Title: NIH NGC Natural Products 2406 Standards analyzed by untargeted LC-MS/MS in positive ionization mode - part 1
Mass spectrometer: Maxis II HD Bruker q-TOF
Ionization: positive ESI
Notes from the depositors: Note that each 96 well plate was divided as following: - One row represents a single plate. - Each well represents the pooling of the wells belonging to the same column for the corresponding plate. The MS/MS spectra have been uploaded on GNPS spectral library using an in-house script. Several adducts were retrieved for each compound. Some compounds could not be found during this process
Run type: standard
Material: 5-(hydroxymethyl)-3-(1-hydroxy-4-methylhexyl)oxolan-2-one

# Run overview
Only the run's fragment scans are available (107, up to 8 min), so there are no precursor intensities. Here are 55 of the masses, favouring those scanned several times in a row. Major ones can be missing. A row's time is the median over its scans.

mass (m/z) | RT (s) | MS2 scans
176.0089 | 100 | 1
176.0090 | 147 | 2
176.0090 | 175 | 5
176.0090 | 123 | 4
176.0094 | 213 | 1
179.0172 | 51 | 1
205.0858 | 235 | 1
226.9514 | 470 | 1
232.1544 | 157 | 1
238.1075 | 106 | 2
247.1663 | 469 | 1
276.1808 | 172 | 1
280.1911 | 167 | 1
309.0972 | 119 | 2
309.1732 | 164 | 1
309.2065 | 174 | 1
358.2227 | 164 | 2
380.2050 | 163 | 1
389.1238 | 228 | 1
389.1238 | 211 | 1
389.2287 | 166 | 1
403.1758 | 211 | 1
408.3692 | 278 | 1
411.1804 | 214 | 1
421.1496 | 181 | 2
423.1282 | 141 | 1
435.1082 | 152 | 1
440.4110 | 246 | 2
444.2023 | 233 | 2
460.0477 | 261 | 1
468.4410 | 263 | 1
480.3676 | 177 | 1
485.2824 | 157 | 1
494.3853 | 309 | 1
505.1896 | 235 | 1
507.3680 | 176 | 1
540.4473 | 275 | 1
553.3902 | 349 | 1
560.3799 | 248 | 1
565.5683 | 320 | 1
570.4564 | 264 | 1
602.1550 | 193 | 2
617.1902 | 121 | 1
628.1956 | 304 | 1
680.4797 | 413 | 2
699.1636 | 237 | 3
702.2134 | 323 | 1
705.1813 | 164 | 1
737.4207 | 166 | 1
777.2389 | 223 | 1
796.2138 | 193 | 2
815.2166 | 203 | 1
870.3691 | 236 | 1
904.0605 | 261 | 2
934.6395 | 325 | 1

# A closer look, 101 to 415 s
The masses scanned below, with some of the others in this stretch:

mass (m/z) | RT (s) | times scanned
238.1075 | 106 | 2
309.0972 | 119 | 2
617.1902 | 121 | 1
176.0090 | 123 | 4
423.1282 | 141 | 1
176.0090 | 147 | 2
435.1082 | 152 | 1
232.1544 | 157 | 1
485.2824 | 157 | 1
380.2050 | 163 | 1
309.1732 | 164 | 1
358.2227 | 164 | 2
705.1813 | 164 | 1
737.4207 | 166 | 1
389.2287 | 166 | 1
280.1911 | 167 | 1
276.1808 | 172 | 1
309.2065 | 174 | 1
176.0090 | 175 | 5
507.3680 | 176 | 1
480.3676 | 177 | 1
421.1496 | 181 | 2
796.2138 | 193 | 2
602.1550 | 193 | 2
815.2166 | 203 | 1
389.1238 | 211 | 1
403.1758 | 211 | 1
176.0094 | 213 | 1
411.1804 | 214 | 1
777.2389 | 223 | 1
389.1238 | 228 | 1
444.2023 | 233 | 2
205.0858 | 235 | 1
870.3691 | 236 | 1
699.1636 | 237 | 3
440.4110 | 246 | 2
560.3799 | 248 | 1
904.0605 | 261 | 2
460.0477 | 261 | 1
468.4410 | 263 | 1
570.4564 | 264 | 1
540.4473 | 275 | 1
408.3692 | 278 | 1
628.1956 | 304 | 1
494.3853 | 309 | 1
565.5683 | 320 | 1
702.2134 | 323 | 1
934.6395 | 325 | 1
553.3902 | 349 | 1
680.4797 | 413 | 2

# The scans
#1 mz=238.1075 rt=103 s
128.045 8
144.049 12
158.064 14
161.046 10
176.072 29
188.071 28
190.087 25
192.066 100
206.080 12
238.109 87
Best ion formula, uncertain: C12H16NO4+.
Fragment ions: 176.072 = C10H10NO2+ (loss of C2H6O2); 188.071 = C11H10NO2+; 190.087 = C11H12NO2+ (loss of CH4O2); 192.066 = C10H10NO3+ (loss of C2H6O); 206.080 = C11H12NO3+ (loss of CH4O); 238.109 = precursor

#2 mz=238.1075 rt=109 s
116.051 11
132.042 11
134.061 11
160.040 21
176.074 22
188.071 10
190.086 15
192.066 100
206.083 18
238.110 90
Ion formula C12H16NO4+; adduct and structure open.
Fragment ions: 116.051 = C8H6N+; 134.061 = C8H8NO+; 160.040 = C9H6NO2+; 188.071 = C11H10NO2+; 190.086 = C11H12NO2+ (loss of CH4O2); 192.066 = C10H10NO3+ (loss of C2H6O); 206.083 = C11H12NO3+ (loss of CH4O); 238.110 = precursor

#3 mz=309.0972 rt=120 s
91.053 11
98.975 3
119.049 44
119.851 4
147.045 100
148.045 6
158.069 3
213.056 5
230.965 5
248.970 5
Tentatively O=C(C=Cc1ccc(O)cc1)OC1C(O)OC(CO)C(O)C1O or a related isomer (C15H18O8, [M+H-H2O]+). Class: Cinnamic acids and derivatives.
Fragment ions: 91.053 = C7H7+; 119.049 = C8H7O+; 147.045 = C9H7O2+; 213.056 = C13H9O3+

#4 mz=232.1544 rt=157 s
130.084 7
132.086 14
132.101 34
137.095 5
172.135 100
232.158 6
Ion formula C11H22NO4+; adduct and structure open.
Fragment ions: 130.084 = C6H12NO2+; 132.101 = C6H14NO2+; 137.095 = C9H13O+; 172.135 = C9H18NO2+ (loss of C2H4O2)

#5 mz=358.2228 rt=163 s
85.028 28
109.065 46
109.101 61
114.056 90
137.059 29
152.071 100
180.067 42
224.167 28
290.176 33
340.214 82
C18H32NO6+; most likely C18H31NO6 as [M+H]+. No structure assigned. Class: Hydroxy acids and derivatives.
Structure candidates for C18H31NO6 [M+H]+, most likely first: 0.35 CCC=C(C)C(O)C(C)C(=O)NCC(=O)C(C)C(O)C(C)C(=O)OC; 0.65 other
Fragment ions: 85.028 = C4H5O2+; 109.065 = C7H9O+; 109.101 = C8H13+; 114.056 = C5H8NO2+; 137.059 = C8H9O2+; 152.071 = C8H10NO2+; 180.067 = C9H10NO3+; 224.167 = C13H22NO2+; 290.176 = C17H24NO3+; 340.214 = C18H30NO5+ (loss of H2O)

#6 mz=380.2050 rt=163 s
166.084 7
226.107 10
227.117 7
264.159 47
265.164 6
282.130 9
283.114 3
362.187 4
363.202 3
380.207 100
Appears at about the same time as scan 5, and the two masses fit one molecule, C18H31NO6, as [M+H]+ there and [M+Na]+ here. That would make the ion C18H31NNaO6+.
Structure candidates for C18H31NO6 [M+Na]+, most likely first: 0.19 CCC=C(C)C(O)C(C)C(=O)NCC(=O)C(C)C(O)C(C)C(=O)OC; 0.81 other
Fragment ions: 166.084 = C7H13NNaO2+; 282.130 = C12H21NNaO5+ (loss of C6H10O); 380.207 = precursor

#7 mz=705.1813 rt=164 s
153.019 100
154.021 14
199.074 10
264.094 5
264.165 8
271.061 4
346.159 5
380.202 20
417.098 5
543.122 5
C36H33O15+; most likely C36H32O15 as [M+H]+. No structure assigned.
Structure candidates for C36H32O15 [M+H]+, most likely first: 0.16 O=C1c2c(O)cc(O)cc2OC(c2ccc(O)cc2)C1C1C(=O)c2c(O)cc(OC3OC(CO)C(O)C(O)C3O)cc2OC1c1ccc(O)cc1; 0.04 O=C1c2c(O)cc(O)cc2OC(c2ccc(O)cc2)C1C1C(=O)c2c(O)cc(OCC3OC(O)C(O)C(O)C3O)cc2OC1c1ccc(O)cc1; 0.80 other
Fragment ions: 153.019 = C7H5O4+; 199.074 = C13H11O2+; 271.061 = C15H11O5+

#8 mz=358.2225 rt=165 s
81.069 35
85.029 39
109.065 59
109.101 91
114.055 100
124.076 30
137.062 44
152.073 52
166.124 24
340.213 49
C18H32NO6+; most likely C18H31NO6 as [M+H]+. No structure assigned. Class: Hydroxy acids and derivatives.
Structure candidates for C18H31NO6 [M+H]+, most likely first: 0.35 CCC=C(C)C(O)C(C)C(=O)NCC(=O)C(C)C(O)C(C)C(=O)OC; 0.65 other
Fragment ions: 81.069 = C6H9+; 85.029 = C4H5O2+; 109.065 = C7H9O+; 109.101 = C8H13+; 114.055 = C5H8NO2+; 124.076 = C7H10NO+; 166.124 = C10H16NO+; 340.213 = C18H30NO5+ (loss of H2O)

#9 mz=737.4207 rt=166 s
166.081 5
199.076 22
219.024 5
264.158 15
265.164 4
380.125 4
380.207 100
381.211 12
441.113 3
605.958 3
Appears at about the same time as scan 5, and together they fit one molecule, C18H31NO6, as [M+H]+ there and [2M+Na]+ here. That would make the ion C36H62N2NaO12+.
Fragment ions: 199.076 = C13H11O2+

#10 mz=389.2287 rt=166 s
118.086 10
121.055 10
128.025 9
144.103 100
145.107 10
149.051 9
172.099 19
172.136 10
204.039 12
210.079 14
C18H33N2O7+; most likely C18H32N2O7 as [M+H]+. No structure assigned.
Structure candidates for C18H32N2O7 [M+H]+, most likely first: 0.43 CC(O)C(=O)NC(C(=O)OC(C(=O)NC(C(=O)O)C(C)C)C(C)C)C(C)C; 0.05 CC(OC(=O)C(NC(=O)C(O)C(C)C)C(C)C)C(=O)NC(C(=O)O)C(C)C (in silico); 0.52 other
Fragment ions: 118.086 = C5H12NO2+; 144.103 = C7H14NO2+; 172.099 = C8H14NO3+

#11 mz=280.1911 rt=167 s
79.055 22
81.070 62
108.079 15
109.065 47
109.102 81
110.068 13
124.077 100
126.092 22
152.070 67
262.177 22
Ion formula C16H26NO3+; adduct and structure open.
Fragment ions: 79.055 = C6H7+; 81.070 = C6H9+; 108.079 = C7H10N+; 109.065 = C7H9O+; 109.102 = C8H13+; 124.077 = C7H10NO+; 126.092 = C7H12NO+; 152.070 = C8H10NO2+; 262.177 = C16H24NO2+ (loss of H2O)

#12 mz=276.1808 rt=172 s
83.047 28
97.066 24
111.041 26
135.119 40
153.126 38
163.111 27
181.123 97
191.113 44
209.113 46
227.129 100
Best ion formula, uncertain: C13H26NO5+.
Fragment ions: 97.066 = C6H9O+; 153.126 = C10H17O+; 163.111 = C11H15O+; 181.123 = C11H17O2+; 227.129 = C12H19O4+

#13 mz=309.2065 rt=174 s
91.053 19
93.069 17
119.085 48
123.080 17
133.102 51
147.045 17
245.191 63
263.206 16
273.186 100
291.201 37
Ion formula C18H29O4+; adduct and structure open.
Structure candidates for C18H28O4 [M+H]+, most likely first: 0.04 CCC(O)C=CC1C=CC(=O)C1CCCCCCCC(=O)O; 0.04 16-B1-PhytoP (LMFA02030004), CCC(O)C=CC1=C(CCCCCCCC(=O)O)C(=O)CC1; 0.03 9-B1-PhytoP, CCC1=C(C=CC(O)CCCCCCCC(=O)O)C(=O)CC1; 0.89 other
Fragment ions: 91.053 = C7H7+; 93.069 = C7H9+; 119.085 = C9H11+; 123.080 = C8H11O+; 133.102 = C10H13+; 147.045 = C9H7O2+; 245.191 = C17H25O+ (loss of CH2O2 + H2O); 273.186 = C18H25O2+ (loss of 2 H2O)

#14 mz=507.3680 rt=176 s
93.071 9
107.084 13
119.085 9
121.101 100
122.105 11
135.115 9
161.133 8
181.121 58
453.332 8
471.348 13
Best ion formula, uncertain: C30H51O6+.
Fragment ions: 93.071 = C7H9+; 107.084 = C8H11+; 119.085 = C9H11+; 121.101 = C9H13+; 135.115 = C10H15+; 161.133 = C12H17+; 181.121 = C11H17O2+; 453.332 = C30H45O3+ (loss of 3 H2O); 471.348 = C30H47O4+ (loss of 2 H2O)

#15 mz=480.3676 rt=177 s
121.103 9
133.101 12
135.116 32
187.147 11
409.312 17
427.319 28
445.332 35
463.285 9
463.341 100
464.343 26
Best ion formula, uncertain: C28H50NO5+.
Fragment ions: 121.103 = C9H13+; 133.101 = C10H13+; 135.116 = C10H15+; 187.147 = C14H19+; 409.312 = C28H41O2+; 427.319 = C28H43O3+ (loss of 2 H2O + NH3); 445.332 = C28H45O4+ (loss of H2O + NH3); 463.341 = C28H47O5+ (loss of NH3)

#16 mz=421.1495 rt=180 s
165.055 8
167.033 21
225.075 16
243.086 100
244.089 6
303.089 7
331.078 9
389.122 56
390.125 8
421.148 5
Likely COC(=O)c1cc(OC)cc(OC)c1C(=O)c1coc(CC(C)OC)c(OC)c1=O (C21H24O9, [M+H]+).
Structure candidates for C21H24O9 [M+H]+, most likely first: 0.87 COC(=O)c1cc(OC)cc(OC)c1C(=O)c1coc(CC(C)OC)c(OC)c1=O; 0.13 other
Fragment ions: 165.055 = C9H9O3+; 167.033 = C8H7O4+; 225.075 = C11H13O5+; 243.086 = C11H15O6+; 303.089 = C16H15O6+; 331.078 = C17H15O7+ (loss of C4H10O2); 389.122 = C20H21O8+ (loss of CH4O); 421.148 = precursor

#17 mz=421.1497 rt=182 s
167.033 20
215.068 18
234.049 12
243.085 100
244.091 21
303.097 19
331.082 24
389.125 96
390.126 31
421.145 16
Likely COC(=O)c1cc(OC)cc(OC)c1C(=O)c1coc(CC(C)OC)c(OC)c1=O (C21H24O9, [M+H]+). Class: Organooxygen compounds.
Structure candidates for C21H24O9 [M+H]+, most likely first: 0.82 COC(=O)c1cc(OC)cc(OC)c1C(=O)c1coc(CC(C)OC)c(OC)c1=O; 0.18 other
Fragment ions: 167.033 = C8H7O4+; 215.068 = C13H11O3+; 243.085 = C11H15O6+; 331.082 = C17H15O7+ (loss of C4H10O2); 389.125 = C20H21O8+ (loss of CH4O); 421.145 = precursor

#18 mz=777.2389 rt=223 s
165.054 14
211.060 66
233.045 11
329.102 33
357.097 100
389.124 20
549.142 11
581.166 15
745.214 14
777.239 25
Likely 3-O-methylfunicone, CC=Cc1occ(C(=O)c2c(OC)cc(OC)cc2C(=O)OC)c(=O)c1OC (C20H20O8, [2M+H]+). This ion alone may not settle the call.
Fragment ions: 165.054 = C9H9O3+ (*c1coc(C=CC)c(OC)c1=O); 211.060 = C10H11O5+; 233.045 = C12H9O5+; 329.102 = C18H17O6+ (*c1cc(OC)cc(OC)c1C(=O)c1coc(C=CC)c(OC)c1=O); 357.097 = C19H17O7+; 389.124 = C20H21O8+; 745.214 = C39H37O15+ (loss of CH4O); 777.239 = precursor

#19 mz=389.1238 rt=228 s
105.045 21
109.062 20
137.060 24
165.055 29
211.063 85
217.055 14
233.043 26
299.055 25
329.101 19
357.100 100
Appears at about the same time as scan 18, and together they fit one molecule, C20H20O8, as [2M+H]+ there and [M+H]+ here. Likely 3-O-methylfunicone, CC=Cc1occ(C(=O)c2c(OC)cc(OC)cc2C(=O)OC)c(=O)c1OC (C20H20O8, [M+H]+).
Structure candidates for C20H20O8 [M+H]+, most likely first: 0.83 3-O-methylfunicone, CC=Cc1occ(C(=O)c2c(OC)cc(OC)cc2C(=O)OC)c(=O)c1OC; 0.17 other
Fragment ions: 137.060 = C8H9O2+; 165.055 = C9H9O3+ (*c1coc(C=CC)c(OC)c1=O); 233.043 = C12H9O5+; 299.055 = C16H11O6+ (loss of C4H10O2); 329.101 = C18H17O6+ (*c1cc(OC)cc(OC)c1C(=O)c1coc(C=CC)c(OC)c1=O); 357.100 = C19H17O7+ (loss of CH4O)

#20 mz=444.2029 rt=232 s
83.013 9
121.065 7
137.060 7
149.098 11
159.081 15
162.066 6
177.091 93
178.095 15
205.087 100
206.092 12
Best ion formula, uncertain: C24H30NO7+.
Structure candidates for C24H26O7 [M+NH4]+, most likely first: 0.14 Agonodepside B, CC=C(C)c1cc(O)c(C)c(O)c1C(=O)Oc1cc(C(C)=CC)c(C(=O)O)c(O)c1C; 0.11 Aspergiside C, CC=C(C)c1cc(O)c(C)c(O)c1C(=O)Oc1cc2c(c(O)c1C)C(=O)OC2(C)CC; 0.75 other
Fragment ions: 83.013 = C4H3O2+; 121.065 = C8H9O+; 137.060 = C8H9O2+; 149.098 = C10H13O+; 159.081 = C11H11O+; 177.091 = C11H13O2+; 205.087 = C12H13O3+

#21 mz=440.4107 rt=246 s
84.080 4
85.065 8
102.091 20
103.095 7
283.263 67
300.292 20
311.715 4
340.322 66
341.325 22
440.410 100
C27H54NO3+; most likely C27H53NO3 as [M+H]+. No structure assigned.
Structure candidates for C27H53NO3 [M+H]+, most likely first: 0.20 CCCCCCCCCCCCCCCC(=O)OCCN1C(C)(C)CC(O)CC1(C)C (in silico); 0.80 other
Fragment ions: 84.080 = C5H10N+; 85.065 = C5H9O+; 102.091 = C5H12NO+; 283.263 = C18H35O2+; 300.292 = C18H38NO2+; 340.322 = C21H42NO2+; 440.410 = precursor

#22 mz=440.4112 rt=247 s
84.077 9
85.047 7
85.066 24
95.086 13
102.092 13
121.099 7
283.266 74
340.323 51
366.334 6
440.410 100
C27H54NO3+; most likely C27H53NO3 as [M+H]+. No structure assigned. A better scan would help confirm this.
Structure candidates for C27H53NO3 [M+H]+, most likely first: 0.18 CCCCCCCCCCCCCCCC(=O)OCCN1C(C)(C)CC(O)CC1(C)C (in silico); 0.82 other
Fragment ions: 85.066 = C5H9O+; 95.086 = C7H11+; 102.092 = C5H12NO+; 283.266 = C18H35O2+; 340.323 = C21H42NO2+; 366.334 = C23H44NO2+ (loss of C4H10O); 440.410 = precursor

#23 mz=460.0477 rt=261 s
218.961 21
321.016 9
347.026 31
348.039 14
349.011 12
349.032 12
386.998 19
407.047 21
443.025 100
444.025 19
Best ion formula, uncertain: C20H21Cl3NO5+.
Fragment ions: 218.961 = C8H5Cl2O3+; 347.026 = C18H13Cl2O3+; 348.039 = C14H16Cl2NO5+; 349.032 = C19H16Cl3+; 386.998 = C17H14Cl3O4+ (loss of C3H7NO); 443.025 = C20H18Cl3O5+ (loss of NH3)

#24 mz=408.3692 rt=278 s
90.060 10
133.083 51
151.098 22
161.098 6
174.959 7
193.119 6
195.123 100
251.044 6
Best ion formula, uncertain: C22H50NO5+. The call may need more than this one scan.
Structure candidates for C22H46O5 [M+NH4]+, most likely first: 0.24 2-[2-[2-(2-tetradecoxyethoxy)ethoxy]ethoxy]ethanol, CCCCCCCCCCCCCCOCCOCCOCCOCCO; 0.76 other
Fragment ions: 151.098 = C6H15O4+; 195.123 = C8H19O5+

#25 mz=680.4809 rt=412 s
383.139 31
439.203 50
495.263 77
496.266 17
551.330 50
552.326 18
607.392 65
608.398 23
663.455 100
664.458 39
Likely Tris(2,4-di-tert-butylphenyl)phosphate, CC(C)(C)c1ccc(OP(=O)(Oc2ccc(C(C)(C)C)cc2C(C)(C)C)Oc2ccc(C(C)(C)C)cc2C(C)(C)C)c(C(C)(C)C)c1 (C42H63O4P, [M+NH4]+). Class: Organic phosphoric acids and derivatives.
Structure candidates for C42H63O4P [M+NH4]+, most likely first: 0.85 Tris(2,4-di-tert-butylphenyl)phosphate, CC(C)(C)c1ccc(OP(=O)(Oc2ccc(C(C)(C)C)cc2C(C)(C)C)Oc2ccc(C(C)(C)C)cc2C(C)(C)C)c(C(C)(C)C)c1; 0.15 other
Fragment ions: 383.139 = C22H24O4P+; 439.203 = C26H32O4P+; 495.263 = C30H40O4P+; 551.330 = C34H48O4P+; 552.326 = C33H47NO4P+; 607.392 = C38H56O4P+ (loss of C4H11N); 663.455 = C42H64O4P+ (loss of NH3)

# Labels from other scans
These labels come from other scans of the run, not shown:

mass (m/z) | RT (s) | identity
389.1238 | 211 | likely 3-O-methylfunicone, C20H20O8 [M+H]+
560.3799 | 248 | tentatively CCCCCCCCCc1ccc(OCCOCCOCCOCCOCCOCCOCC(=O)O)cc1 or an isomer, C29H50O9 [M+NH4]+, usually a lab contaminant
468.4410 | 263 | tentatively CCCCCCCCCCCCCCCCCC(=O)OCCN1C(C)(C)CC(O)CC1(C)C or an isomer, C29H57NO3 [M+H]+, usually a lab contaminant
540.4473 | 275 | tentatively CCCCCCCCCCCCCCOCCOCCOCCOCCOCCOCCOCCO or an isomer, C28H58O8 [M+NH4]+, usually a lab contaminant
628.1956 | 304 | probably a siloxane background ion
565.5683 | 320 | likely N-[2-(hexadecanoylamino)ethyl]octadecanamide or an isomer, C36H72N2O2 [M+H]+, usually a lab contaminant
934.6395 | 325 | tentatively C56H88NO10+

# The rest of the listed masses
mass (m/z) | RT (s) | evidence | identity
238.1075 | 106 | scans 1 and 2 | tentatively C12H16NO4+
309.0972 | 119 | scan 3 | tentatively O=C(C=Cc1ccc(O)cc1)OC1C(O)OC(CO)C(O)C1O or an isomer, C15H18O8 [M+H-H2O]+
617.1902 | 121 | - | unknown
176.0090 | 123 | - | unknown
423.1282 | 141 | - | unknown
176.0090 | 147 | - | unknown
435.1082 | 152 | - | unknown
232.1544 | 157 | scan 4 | C11H22NO4+
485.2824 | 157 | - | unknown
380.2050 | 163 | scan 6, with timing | probably [M+Na]+ of the molecule that gives 358.2227 (C18H31NO6)
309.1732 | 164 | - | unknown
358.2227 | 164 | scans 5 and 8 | probably C18H31NO6 [M+H]+
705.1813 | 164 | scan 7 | probably C36H32O15 [M+H]+
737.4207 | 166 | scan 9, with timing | probably [2M+Na]+ of the molecule that gives 358.2227 (C18H31NO6)
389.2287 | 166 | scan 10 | probably C18H32N2O7 [M+H]+
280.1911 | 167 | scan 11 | C16H26NO3+
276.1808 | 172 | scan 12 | tentatively C13H26NO5+
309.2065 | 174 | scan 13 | C18H29O4+
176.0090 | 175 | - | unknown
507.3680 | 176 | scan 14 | tentatively C30H51O6+
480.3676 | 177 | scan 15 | tentatively C28H50NO5+
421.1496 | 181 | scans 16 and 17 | likely COC(=O)c1cc(OC)cc(OC)c1C(=O)c1coc(CC(C)OC)c(OC)c1=O, C21H24O9 [M+H]+
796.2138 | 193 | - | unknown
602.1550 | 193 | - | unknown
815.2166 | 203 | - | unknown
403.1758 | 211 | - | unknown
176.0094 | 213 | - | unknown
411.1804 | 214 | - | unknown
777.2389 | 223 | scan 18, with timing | probably [2M+H]+ of the molecule that gives 389.1238 (likely 3-O-methylfunicone)
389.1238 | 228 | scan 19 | likely 3-O-methylfunicone, C20H20O8 [M+H]+
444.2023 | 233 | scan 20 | tentatively C24H30NO7+
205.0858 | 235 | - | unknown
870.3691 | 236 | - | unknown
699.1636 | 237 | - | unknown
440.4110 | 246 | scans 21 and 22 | probably C27H53NO3 [M+H]+
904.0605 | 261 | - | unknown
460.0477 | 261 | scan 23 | tentatively C20H21Cl3NO5+
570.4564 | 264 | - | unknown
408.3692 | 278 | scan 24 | tentatively C22H50NO5+
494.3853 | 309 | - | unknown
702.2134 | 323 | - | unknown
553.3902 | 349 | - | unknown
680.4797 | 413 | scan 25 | likely Tris(2,4-di-tert-butylphenyl)phosphate, C42H63O4P [M+NH4]+, usually a lab contaminant

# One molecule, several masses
- At 164 s, 3 masses probably come from one molecule, C18H31NO6: 358.2227 [M+H]+, 380.2050 [M+Na]+ and 737.4207 [2M+Na]+.
- At 228 s, 2 masses probably come from one molecule, likely 3-O-methylfunicone (C20H20O8): 389.1238 [M+H]+ and 777.2389 [2M+H]+.